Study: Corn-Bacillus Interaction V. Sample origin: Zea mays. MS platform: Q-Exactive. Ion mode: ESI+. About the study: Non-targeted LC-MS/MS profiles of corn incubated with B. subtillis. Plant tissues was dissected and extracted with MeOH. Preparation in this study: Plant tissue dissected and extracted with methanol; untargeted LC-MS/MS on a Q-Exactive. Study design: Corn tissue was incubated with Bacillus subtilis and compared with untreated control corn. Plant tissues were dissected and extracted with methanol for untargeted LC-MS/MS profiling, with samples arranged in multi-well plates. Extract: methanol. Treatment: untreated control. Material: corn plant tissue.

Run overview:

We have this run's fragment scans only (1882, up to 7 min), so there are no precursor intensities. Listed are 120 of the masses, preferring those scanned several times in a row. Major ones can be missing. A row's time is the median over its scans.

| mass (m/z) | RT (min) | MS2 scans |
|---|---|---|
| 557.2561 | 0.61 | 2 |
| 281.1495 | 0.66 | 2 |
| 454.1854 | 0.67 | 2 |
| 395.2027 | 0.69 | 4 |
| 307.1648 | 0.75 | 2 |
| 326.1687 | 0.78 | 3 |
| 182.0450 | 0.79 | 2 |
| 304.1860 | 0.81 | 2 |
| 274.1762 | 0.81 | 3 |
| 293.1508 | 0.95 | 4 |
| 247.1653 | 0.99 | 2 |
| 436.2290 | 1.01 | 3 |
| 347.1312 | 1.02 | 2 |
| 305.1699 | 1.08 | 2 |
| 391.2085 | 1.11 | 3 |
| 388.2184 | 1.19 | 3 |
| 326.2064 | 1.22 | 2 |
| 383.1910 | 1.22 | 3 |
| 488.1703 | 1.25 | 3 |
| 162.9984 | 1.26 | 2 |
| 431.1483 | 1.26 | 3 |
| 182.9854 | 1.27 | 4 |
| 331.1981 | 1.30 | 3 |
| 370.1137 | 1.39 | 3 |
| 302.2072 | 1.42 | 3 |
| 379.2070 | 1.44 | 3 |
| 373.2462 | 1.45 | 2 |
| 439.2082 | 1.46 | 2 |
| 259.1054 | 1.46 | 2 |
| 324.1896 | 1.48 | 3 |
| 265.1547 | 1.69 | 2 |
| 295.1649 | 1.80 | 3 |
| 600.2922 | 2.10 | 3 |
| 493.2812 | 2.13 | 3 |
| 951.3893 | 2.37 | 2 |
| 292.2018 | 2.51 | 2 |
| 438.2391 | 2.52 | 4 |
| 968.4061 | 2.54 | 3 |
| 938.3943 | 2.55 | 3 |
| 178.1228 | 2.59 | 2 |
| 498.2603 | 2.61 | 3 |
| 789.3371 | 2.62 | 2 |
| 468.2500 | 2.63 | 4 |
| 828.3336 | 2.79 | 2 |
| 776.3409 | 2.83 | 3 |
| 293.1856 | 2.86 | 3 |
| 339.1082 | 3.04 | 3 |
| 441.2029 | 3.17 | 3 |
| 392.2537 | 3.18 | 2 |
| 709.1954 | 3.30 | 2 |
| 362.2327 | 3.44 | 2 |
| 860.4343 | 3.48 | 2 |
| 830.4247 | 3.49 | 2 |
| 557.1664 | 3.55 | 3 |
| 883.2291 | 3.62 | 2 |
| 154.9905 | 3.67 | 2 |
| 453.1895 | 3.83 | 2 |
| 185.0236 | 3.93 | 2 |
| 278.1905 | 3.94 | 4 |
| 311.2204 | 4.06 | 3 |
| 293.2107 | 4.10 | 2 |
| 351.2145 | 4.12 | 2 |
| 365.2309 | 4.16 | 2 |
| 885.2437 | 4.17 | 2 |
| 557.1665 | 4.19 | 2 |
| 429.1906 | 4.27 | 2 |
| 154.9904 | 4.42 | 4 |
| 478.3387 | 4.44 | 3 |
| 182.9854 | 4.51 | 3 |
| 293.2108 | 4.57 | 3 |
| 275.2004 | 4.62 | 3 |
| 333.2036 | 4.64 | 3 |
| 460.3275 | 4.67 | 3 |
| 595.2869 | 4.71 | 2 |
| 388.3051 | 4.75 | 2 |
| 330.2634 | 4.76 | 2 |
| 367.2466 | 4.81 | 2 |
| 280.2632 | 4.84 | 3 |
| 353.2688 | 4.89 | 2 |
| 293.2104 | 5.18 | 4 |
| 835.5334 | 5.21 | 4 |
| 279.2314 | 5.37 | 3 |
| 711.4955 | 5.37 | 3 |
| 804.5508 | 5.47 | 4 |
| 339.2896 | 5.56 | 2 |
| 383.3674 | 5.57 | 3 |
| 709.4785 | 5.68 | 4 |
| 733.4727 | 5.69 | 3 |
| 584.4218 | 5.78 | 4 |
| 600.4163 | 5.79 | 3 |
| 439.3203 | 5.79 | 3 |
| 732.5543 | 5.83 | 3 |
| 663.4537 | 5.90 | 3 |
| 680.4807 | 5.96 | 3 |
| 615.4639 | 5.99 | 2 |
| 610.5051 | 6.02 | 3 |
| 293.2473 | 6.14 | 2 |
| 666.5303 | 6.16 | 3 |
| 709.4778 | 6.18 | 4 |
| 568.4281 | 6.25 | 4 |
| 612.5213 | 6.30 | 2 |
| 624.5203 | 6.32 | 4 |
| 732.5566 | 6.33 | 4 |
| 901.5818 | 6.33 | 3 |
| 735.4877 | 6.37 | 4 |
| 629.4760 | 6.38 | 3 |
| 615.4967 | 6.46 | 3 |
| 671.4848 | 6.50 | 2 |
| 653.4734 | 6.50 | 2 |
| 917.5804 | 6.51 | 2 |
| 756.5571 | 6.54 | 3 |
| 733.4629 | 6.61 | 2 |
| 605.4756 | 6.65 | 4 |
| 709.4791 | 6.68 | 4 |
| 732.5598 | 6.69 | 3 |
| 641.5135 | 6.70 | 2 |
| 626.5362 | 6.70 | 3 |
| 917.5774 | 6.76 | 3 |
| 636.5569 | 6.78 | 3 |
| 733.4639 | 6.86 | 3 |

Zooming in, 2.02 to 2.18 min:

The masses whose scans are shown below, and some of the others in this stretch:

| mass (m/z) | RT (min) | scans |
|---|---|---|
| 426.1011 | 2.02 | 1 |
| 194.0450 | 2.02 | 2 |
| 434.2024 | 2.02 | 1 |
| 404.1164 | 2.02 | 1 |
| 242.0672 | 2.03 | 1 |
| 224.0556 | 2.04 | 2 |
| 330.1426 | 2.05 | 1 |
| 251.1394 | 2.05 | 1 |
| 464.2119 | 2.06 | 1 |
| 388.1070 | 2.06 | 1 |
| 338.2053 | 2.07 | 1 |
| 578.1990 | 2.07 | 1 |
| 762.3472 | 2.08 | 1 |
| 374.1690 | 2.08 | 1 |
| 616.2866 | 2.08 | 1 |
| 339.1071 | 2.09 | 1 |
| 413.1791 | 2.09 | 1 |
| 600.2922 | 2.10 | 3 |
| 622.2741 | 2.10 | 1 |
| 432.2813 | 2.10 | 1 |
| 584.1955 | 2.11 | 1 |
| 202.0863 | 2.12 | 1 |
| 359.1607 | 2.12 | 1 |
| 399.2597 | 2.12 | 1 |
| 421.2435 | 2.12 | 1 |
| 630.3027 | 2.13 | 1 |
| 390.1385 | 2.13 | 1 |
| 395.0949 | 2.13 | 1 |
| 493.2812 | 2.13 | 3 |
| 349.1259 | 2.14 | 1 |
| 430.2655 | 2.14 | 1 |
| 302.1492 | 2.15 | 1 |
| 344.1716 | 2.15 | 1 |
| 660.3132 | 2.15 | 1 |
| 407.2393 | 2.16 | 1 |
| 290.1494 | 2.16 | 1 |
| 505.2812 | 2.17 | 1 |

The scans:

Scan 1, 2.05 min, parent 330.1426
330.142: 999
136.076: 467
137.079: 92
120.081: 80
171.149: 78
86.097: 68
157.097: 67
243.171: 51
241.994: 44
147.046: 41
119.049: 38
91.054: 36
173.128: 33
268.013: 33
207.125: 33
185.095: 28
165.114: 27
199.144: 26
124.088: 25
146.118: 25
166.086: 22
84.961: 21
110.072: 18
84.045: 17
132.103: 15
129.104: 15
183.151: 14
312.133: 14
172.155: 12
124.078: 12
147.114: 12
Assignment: Ranked ion formulas (unconfirmed): C10H25N3O7P+ 0.16. By mass alone: 146.118 C7H16NO2+, 120.081 C8H10N+, 91.054 C7H7+, 86.097 C5H12N+. Commonly read as 120.081 (phenylalanine immonium), though other structures fit.

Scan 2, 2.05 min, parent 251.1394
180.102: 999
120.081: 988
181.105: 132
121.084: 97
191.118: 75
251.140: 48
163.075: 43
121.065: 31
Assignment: Tentatively COC(=O)C(Cc1ccccc1)NC(=O)C(C)N or a related isomer (C13H18N2O3, [M+H]+). Estimated probability 0.62. Likely class: Carboxylic acids and derivatives.
Fragment ions: 120.081 C8H10N+; 163.075 C10H11O2+; 180.102 C10H14NO2+; 191.118 C11H15N2O+; 251.140 C13H19N2O3+ precursor

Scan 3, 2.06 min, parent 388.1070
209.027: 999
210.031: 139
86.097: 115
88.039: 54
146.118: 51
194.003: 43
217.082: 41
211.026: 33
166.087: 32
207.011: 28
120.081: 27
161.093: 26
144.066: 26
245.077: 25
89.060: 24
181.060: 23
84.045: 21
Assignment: By mass alone: 88.039 C3H6NO2+, 86.097 C5H12N+.

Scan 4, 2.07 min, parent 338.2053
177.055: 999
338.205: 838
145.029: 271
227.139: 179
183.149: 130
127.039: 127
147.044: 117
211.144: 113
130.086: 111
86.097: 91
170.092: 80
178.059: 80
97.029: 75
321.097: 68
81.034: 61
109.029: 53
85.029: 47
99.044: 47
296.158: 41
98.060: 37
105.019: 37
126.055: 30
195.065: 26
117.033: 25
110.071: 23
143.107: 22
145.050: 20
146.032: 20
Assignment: Likely formula C15H29N3O4 ([M+Na]+, ion C15H29N3NaO4+). Another ion of the same compound would help confirm this. Estimated probability 0.80.
Fragment ions: 81.034 C5H5O+; 85.029 C4H5O2+; 86.097 C5H12N+; 97.029 C5H5O2+; 99.044 C5H7O2+; 109.029 C6H5O2+; 127.039 C6H7O3+; 130.086 C6H12NO2+; 145.029 C9H5O2+; 147.044 C9H7O2+; 170.092 C7H12N3O2+; 177.055 C10H9O3+; 183.149 C10H19N2O+; 211.144 C11H19N2O2+; 227.139 C11H19N2O3+; 296.158 C12H23N3NaO4+; 338.205 C15H29N3NaO4+ precursor

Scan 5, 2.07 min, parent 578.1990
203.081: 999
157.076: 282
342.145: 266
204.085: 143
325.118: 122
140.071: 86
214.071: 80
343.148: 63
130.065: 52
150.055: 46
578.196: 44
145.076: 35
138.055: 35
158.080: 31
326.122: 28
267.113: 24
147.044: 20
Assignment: By mass alone: 157.076 C10H9N2+, 130.065 C9H8N+.

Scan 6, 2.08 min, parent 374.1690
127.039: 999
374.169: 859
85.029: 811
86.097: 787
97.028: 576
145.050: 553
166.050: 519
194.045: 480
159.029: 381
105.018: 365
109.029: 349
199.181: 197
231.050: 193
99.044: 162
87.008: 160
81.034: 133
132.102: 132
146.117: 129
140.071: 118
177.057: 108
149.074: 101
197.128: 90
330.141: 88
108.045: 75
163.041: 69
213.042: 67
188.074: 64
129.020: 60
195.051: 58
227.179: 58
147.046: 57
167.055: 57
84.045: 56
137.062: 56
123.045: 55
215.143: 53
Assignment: Likely formula C17H25N3O5 ([M+Na]+, ion C17H25N3NaO5+). Another ion of the same compound would help confirm this. Estimated probability 0.72.
Fragment ions: 81.034 C5H5O+; 84.045 C4H6NO+; 85.029 C4H5O2+; 86.097 C5H12N+; 87.008 C3H3O3+; 97.028 C5H5O2+; 99.044 C5H7O2+; 105.018 C3H5O4+; 108.045 C6H6NO+; 109.029 C6H5O2+; 127.039 C6H7O3+; 132.102 C6H14NO2+; 140.071 C7H10NO2+; 145.050 C6H9O4+; 146.117 C7H16NO2+; 159.029 C6H7O5+; 166.050 C8H8NO3+; 177.057 C13H7N+•; 194.045 C9H8NO4+; 197.128 C10H17N2O2+; 199.181 C11H23N2O+; 215.143 C15H19O+; 231.050 C10H10NNaO4+•; 330.141 C15H21N3NaO4+; 374.169 C17H25N3NaO5+ precursor

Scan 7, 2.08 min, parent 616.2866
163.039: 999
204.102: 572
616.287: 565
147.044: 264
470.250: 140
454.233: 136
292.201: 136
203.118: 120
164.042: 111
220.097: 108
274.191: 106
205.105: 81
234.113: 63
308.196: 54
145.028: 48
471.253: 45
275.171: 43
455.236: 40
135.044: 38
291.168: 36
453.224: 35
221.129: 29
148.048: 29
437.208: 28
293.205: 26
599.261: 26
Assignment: Likely formula C31H41N3O10 ([M+H]+, ion C31H42N3O10+). Estimated probability 0.78.
Fragment ions: 145.028 C9H5O2+; 147.044 C9H7O2+; 163.039 C9H7O3+; 203.118 C12H15N2O+; 204.102 C12H14NO2+; 220.097 C12H14NO3+; 234.113 C13H16NO3+; 274.191 C16H24N3O+; 292.201 C16H26N3O2+; 308.196 C16H26N3O3+; 454.233 C25H32N3O5+; 470.250 C22H36N3O8+; 616.287 C31H42N3O10+ precursor

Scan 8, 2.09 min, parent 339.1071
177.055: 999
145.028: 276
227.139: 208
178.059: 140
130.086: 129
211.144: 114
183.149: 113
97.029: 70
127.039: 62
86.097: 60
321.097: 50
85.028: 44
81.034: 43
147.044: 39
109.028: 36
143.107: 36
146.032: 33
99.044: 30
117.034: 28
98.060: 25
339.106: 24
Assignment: Tentative composition C16H19O8+. Estimated probability 0.69.
Fragment ions: 81.034 C5H5O+; 85.028 C4H5O2+; 97.029 C5H5O2+; 127.039 C6H7O3+; 145.028 C9H5O2+; 177.055 C10H9O3+; 321.097 C16H17O7+; 339.106 C16H19O8+ precursor

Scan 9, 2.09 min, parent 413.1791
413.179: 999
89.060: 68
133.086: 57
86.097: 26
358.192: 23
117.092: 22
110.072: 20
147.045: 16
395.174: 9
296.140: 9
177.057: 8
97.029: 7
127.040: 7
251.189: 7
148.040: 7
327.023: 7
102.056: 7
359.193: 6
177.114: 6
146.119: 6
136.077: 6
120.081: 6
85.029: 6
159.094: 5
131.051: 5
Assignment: By mass alone: 146.119 C7H16NO2+, 127.040 C6H7O3+, 120.081 C8H10N+, 102.056 C4H8NO2+, 97.029 C5H5O2+, 89.060 C4H9O2+, 86.097 C5H12N+, 85.029 C4H5O2+. Commonly read as 89.060 (polyethylene glycol unit), 86.097 (leucine or isoleucine immonium), though other structures fit.

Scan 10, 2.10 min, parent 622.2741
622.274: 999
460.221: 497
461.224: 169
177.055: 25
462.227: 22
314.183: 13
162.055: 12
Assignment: Likely formula C31H41N3O9 ([M+Na]+, ion C31H41N3NaO9+). Estimated probability 0.87.
Ranked candidates for C31H41N3O9 [M+Na]+: O=C1CC(c2ccc(OC3OC(CO)C(O)C(O)C3O)cc2)NCCCCN(C(=O)C=Cc2ccc(O)cc2)CCCN1 (in silico) 9%; NCCCNCCCC(C(=O)C=Cc1ccc(O)cc1)N(C(=O)C=Cc1ccc(O)cc1)C1OC(CO)C(O)C(O)C1O 9%; O=C(C=Cc1ccc(O)cc1)NCCCCNCCCNC(=O)C=Cc1ccc(OC2OC(CO)C(O)C(O)C2O)cc1 (in silico) 3%; O=C(C=Cc1ccc(OC2OC(CO)C(O)C(O)C2O)cc1)NCCCCNCCCNC(=O)C=Cc1ccc(O)cc1 (in silico) 3%; something else 76%
Fragment ions: 177.055 C10H9O3+; 460.221 C25H31N3NaO4+; 622.274 C31H41N3NaO9+ precursor

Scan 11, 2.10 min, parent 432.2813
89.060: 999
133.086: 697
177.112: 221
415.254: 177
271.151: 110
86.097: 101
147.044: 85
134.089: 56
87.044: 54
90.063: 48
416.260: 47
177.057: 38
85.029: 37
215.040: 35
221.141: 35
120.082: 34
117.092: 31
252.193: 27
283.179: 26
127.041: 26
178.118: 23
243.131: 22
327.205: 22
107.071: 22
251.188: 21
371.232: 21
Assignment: [M+NH4]+ of C18H38O10, probably Nonaethylene glycol, OCCOCCOCCOCCOCCOCCOCCOCCOCCO. Estimated probability 0.85. Likely class: Organooxygen compounds.
Ranked candidates for C18H38O10 [M+NH4]+: Nonaethylene glycol, OCCOCCOCCOCCOCCOCCOCCOCCOCCO 85%; something else 15%
Fragment ions: 87.044 C4H7O2+; 89.060 C4H9O2+; 133.086 C6H13O3+; 147.044 C9H7O2+; 177.112 C8H17O4+; 415.254 C18H39O10+

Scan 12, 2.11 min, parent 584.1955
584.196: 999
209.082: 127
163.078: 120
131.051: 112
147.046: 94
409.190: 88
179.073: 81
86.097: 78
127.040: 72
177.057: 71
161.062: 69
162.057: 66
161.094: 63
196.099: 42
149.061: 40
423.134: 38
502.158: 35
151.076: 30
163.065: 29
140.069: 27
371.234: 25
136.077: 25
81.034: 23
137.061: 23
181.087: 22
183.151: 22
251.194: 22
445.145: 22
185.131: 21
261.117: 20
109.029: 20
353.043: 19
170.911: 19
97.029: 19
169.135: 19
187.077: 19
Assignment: By mass alone: 151.076 C9H11O2+, 97.029 C5H5O2+, 86.097 C5H12N+, 81.034 C5H5O+. Commonly read as 86.097 (leucine or isoleucine immonium), though other structures fit.

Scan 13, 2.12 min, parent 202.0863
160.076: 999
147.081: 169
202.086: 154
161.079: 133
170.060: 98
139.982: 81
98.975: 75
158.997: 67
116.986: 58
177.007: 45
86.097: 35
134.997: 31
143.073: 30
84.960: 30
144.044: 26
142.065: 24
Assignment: Tentative composition C12H12NO2+. Estimated probability 0.68.
Ranked candidates for C12H13NO3 [M+H-H2O]+: methyl 3-hydroxy-3-(1H-indol-3-yl)propanoate, COC(=O)CC(O)c1c[nH]c2ccccc12 16%; something else 84%
Fragment ions: 147.081 C10H11O+; 160.076 C10H10NO+; 170.060 C11H8NO+; 202.086 C12H12NO2+ precursor

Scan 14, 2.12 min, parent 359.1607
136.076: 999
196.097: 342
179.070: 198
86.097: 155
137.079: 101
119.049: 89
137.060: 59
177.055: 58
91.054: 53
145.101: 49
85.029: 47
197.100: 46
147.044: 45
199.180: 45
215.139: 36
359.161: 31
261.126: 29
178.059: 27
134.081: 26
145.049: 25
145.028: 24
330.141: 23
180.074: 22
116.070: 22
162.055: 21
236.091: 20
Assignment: Tentatively COC(=O)C(Cc1ccc(O)cc1)NC(=O)C(N)Cc1ccc(O)cc1 or a related isomer (C19H22N2O5, [M+H]+). Estimated probability 0.57. Likely class: Carboxylic acids and derivatives.
Fragment ions: 85.029 C4H5O2+; 86.097 C5H12N+; 91.054 C7H7+; 119.049 C8H7O+; 136.076 C8H10NO+; 137.060 C8H9O2+; 145.101 C11H13+; 147.044 C9H7O2+; 177.055 C10H9O3+; 179.070 C10H11O3+; 196.097 C10H14NO3+; 359.161 C19H23N2O5+ precursor

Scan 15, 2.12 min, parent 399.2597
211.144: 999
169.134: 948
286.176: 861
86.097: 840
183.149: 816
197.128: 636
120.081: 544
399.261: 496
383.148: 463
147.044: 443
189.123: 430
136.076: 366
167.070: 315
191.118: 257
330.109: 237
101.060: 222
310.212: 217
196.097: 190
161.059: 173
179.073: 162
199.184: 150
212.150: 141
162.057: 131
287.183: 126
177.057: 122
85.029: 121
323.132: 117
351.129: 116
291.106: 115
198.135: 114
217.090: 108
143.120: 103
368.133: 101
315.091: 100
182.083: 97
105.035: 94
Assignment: Likely formula C19H34N4O5 ([M+H]+, ion C19H35N4O5+). Estimated probability 0.99. Likely class: Polypeptides.
Ranked candidates for C19H34N4O5 [M+H]+: CCC(C)C(N)C(=O)N1CCCC1C(=O)NC(C(=O)NC(C)C(=O)O)C(C)C (in silico) 7%; CC(C)CC(N)C(=O)N1CCCC1C(=O)NC(C(=O)NC(C)C(=O)O)C(C)C (in silico) 6%; something else 87%
Fragment ions: 85.029 C4H5O2+; 86.097 C5H12N+; 101.060 C5H9O2+; 120.081 C8H10N+; 136.076 C8H10NO+; 147.044 C9H7O2+; 161.059 C10H9O2+; 167.070 C9H11O3+; 169.134 C9H17N2O+; 177.057 C13H7N+•; 179.073 C13H9N+•; 183.149 C10H19N2O+; 189.123 C8H17N2O3+; 191.118 C11H15N2O+; 196.097 C10H14NO3+; 197.128 C10H17N2O2+; 211.144 C11H19N2O2+; 217.090 C16H11N+•; 286.176 C13H24N3O4+; 310.212 C16H28N3O3+; 399.261 C19H35N4O5+ precursor

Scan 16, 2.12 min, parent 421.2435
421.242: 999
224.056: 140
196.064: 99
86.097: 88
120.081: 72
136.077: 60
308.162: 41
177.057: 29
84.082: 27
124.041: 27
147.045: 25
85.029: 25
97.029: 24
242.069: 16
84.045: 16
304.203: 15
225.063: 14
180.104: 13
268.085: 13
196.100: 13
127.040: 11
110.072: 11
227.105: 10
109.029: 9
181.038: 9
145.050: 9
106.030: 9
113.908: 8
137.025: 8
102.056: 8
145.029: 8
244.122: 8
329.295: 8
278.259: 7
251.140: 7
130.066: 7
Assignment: Appears at about the same time as scan 15, and together they fit one molecule, C19H34N4O5, as [M+H]+ there and [M+Na]+ here. That would make the ion C19H34N4NaO5+.
Fragment ions: 84.045 C4H6NO+; 84.082 C5H10N+; 85.029 C4H5O2+; 86.097 C5H12N+; 97.029 C5H5O2+; 102.056 C4H8NO2+; 109.029 C6H5O2+; 120.081 C8H10N+; 130.066 C9H8N+; 145.029 C9H5O2+; 177.057 C13H7N+•; 196.064 C12H8N2O+•; 224.056 C10H10NO5+; 227.105 C13H16NaO2+; 278.259 C17H32N3+; 304.203 C17H26N3O2+; 421.242 C19H34N4NaO5+ precursor

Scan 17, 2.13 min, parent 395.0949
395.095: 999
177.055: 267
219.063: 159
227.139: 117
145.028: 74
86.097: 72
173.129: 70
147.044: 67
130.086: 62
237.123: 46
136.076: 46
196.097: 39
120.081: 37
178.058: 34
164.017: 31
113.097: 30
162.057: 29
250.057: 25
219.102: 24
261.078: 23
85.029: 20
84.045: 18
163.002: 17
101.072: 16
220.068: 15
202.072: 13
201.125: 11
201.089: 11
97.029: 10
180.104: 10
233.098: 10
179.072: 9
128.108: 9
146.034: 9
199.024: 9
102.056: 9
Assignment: Precursor loses C6H8O6 to 219.063. By mass alone: 136.076 C8H10NO+, 120.081 C8H10N+, 101.072 C4H9N2O+, 86.097 C5H12N+, 85.029 C4H5O2+, 84.045 C4H6NO+. Commonly read as 136.076 (tyrosine immonium), 86.097 (leucine or isoleucine immonium), though other structures fit.

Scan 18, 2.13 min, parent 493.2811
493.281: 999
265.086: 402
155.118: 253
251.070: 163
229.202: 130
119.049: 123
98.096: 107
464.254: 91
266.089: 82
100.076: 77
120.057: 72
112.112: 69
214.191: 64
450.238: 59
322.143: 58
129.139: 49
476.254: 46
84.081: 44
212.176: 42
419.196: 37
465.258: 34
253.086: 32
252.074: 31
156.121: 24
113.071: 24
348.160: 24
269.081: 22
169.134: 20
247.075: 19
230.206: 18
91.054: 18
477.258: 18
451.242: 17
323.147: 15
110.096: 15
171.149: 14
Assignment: Tentatively O=C1C2c3cc(ccc3OC2c2ccc(O)cc2)C2CC(O)=NCCCN1CCCCNCCCN2 or a related isomer (C28H36N4O4, [M+H]+). Estimated probability 0.52. Likely class: 2-arylbenzofuran flavonoids.
Ranked candidates for C28H36N4O4 [M+H]+: O=C1C2c3cc(ccc3OC2c2ccc(O)cc2)C2CC(O)=NCCCN1CCCCNCCCN2 35%; O=C1CC2NCCCNCCCCN(CCCN1)C(=O)C=Cc1ccc(O)c(c1)Oc1ccc2cc1 12%; O=C1CC2NCCCNCCCCN(CCCN1)C(=O)C1c3c(cccc32)OC1c1ccc(O)cc1 11%; O=C1CC2NCCCCNCCCN(CCCN1)C(=O)C1c3cc2ccc3OC1c1ccc(O)cc1 6%; something else 36%
Fragment ions: 84.081 C5H10N+; 91.054 C7H7+; 98.096 C6H12N+; 100.076 C5H10NO+; 112.112 C7H14N+; 113.071 C5H9N2O+; 119.049 C8H7O+; 120.057 C8H8O+•; 129.139 C7H17N2+; 155.118 C8H15N2O+; 169.134 C9H17N2O+; 212.176 C11H22N3O+; 214.191 C11H24N3O+; 229.202 C11H25N4O+; 247.075 C17H11O2+; 251.070 C16H11O3+; 253.086 C16H13O3+; 265.086 C17H13O3+; 269.081 C16H13O4+; 322.143 C20H20NO3+; 348.160 C22H22NO3+; 419.196 C25H27N2O4+; 450.238 C26H32N3O4+; 464.254 C27H34N3O4+; 476.254 C28H34N3O4+; 493.281 C28H37N4O4+ precursor

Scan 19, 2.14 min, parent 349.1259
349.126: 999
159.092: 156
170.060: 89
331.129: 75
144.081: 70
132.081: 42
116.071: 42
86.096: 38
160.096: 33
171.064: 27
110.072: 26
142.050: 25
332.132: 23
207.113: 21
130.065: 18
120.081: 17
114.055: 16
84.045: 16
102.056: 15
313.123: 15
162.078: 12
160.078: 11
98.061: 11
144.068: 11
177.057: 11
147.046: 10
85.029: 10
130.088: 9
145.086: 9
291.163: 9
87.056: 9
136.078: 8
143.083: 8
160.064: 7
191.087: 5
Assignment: By mass alone: 159.092 C10H11N2+, 144.081 C10H10N+, 142.050 C6H8NO3+, 132.081 C9H10N+, 130.065 C9H8N+, 120.081 C8H10N+, 116.071 C5H10NO2+, 114.055 C5H8NO2+, 98.061 C5H8NO+, 87.056 C3H7N2O+, 86.096 C5H12N+, 85.029 C4H5O2+, 84.045 C4H6NO+. Commonly read as 159.092 (tryptophan immonium), 86.096 (leucine or isoleucine immonium), though other structures fit.

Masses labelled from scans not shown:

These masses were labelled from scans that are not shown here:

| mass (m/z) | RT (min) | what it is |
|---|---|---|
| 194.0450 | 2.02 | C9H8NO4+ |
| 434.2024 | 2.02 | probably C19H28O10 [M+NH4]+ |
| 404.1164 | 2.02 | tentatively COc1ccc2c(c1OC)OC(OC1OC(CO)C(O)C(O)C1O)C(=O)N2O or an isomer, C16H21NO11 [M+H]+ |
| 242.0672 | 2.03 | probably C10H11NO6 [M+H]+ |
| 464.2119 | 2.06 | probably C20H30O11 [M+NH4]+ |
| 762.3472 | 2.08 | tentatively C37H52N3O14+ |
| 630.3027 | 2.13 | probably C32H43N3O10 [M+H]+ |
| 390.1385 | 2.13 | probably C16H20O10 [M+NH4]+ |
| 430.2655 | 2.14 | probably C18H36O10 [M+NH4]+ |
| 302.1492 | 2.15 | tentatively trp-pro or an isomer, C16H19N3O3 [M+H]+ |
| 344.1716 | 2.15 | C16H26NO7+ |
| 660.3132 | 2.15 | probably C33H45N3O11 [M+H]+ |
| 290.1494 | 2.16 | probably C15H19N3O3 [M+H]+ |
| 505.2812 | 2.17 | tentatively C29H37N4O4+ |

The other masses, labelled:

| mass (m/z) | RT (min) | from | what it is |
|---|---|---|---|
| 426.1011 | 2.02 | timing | probably [M+Na]+ of the molecule that gives 404.1164 (C16H21NO11) |
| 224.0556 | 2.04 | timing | probably [M+H-H2O]+ of the molecule that gives 242.0672 (C10H11NO6) |
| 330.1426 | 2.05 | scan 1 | unknown |
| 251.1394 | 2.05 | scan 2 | tentatively COC(=O)C(Cc1ccccc1)NC(=O)C(C)N or an isomer, C13H18N2O3 [M+H]+ |
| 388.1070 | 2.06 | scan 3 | unknown |
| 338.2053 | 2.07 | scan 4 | probably C15H29N3O4 [M+Na]+ |
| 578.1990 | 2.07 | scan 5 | unknown |
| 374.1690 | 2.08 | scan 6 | probably C17H25N3O5 [M+Na]+ |
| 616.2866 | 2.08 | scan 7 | probably C31H41N3O10 [M+H]+ |
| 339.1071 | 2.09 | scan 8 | tentatively C16H19O8+ |
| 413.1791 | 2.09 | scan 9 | unknown |
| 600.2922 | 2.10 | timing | probably [M+H]+ of the molecule that gives 622.2741 (C31H41N3O9) |
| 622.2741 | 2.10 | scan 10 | probably C31H41N3O9 [M+Na]+ |
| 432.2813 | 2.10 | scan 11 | likely Nonaethylene glycol, C18H38O10 [M+NH4]+, usually a lab contaminant |
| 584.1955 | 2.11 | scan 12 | unknown |
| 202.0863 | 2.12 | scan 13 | tentatively C12H12NO2+ |
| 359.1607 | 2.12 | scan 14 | tentatively COC(=O)C(Cc1ccc(O)cc1)NC(=O)C(N)Cc1ccc(O)cc1 or an isomer, C19H22N2O5 [M+H]+ |
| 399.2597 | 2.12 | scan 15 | probably C19H34N4O5 [M+H]+ |
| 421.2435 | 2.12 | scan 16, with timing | probably [M+Na]+ of the molecule that gives 399.2597 (C19H34N4O5) |
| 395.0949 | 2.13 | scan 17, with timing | probably [M+Na]+ of the molecule that gives 390.1385 (C16H20O10) |
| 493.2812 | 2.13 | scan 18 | tentatively O=C1C2c3cc(ccc3OC2c2ccc(O)cc2)C2CC(O)=NCCCN1CCCCNCCCN2 or an isomer, C28H36N4O4 [M+H]+ |
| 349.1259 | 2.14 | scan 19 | unknown |
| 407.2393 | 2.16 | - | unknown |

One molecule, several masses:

- At 2.02 min, 2 masses probably come from one molecule, tentatively COc1ccc2c(c1OC)OC(OC1OC(CO)C(O)C(O)C1O)C(=O)N2O or an isomer (C16H21NO11): 404.1164 [M+H]+ and 426.1011 [M+Na]+.
- At 2.03 min, 2 masses probably come from one molecule, C10H11NO6: 242.0672 [M+H]+ and 224.0556 [M+H-H2O]+.
- At 2.10 min, 2 masses probably come from one molecule, C31H41N3O9: 622.2741 [M+Na]+ and 600.2922 [M+H]+.
- At 2.12 min, 2 masses probably come from one molecule, C19H34N4O5: 399.2597 [M+H]+ and 421.2435 [M+Na]+.
- At 2.13 min, 2 masses probably come from one molecule, C16H20O10: 390.1385 [M+NH4]+ and 395.0949 [M+Na]+.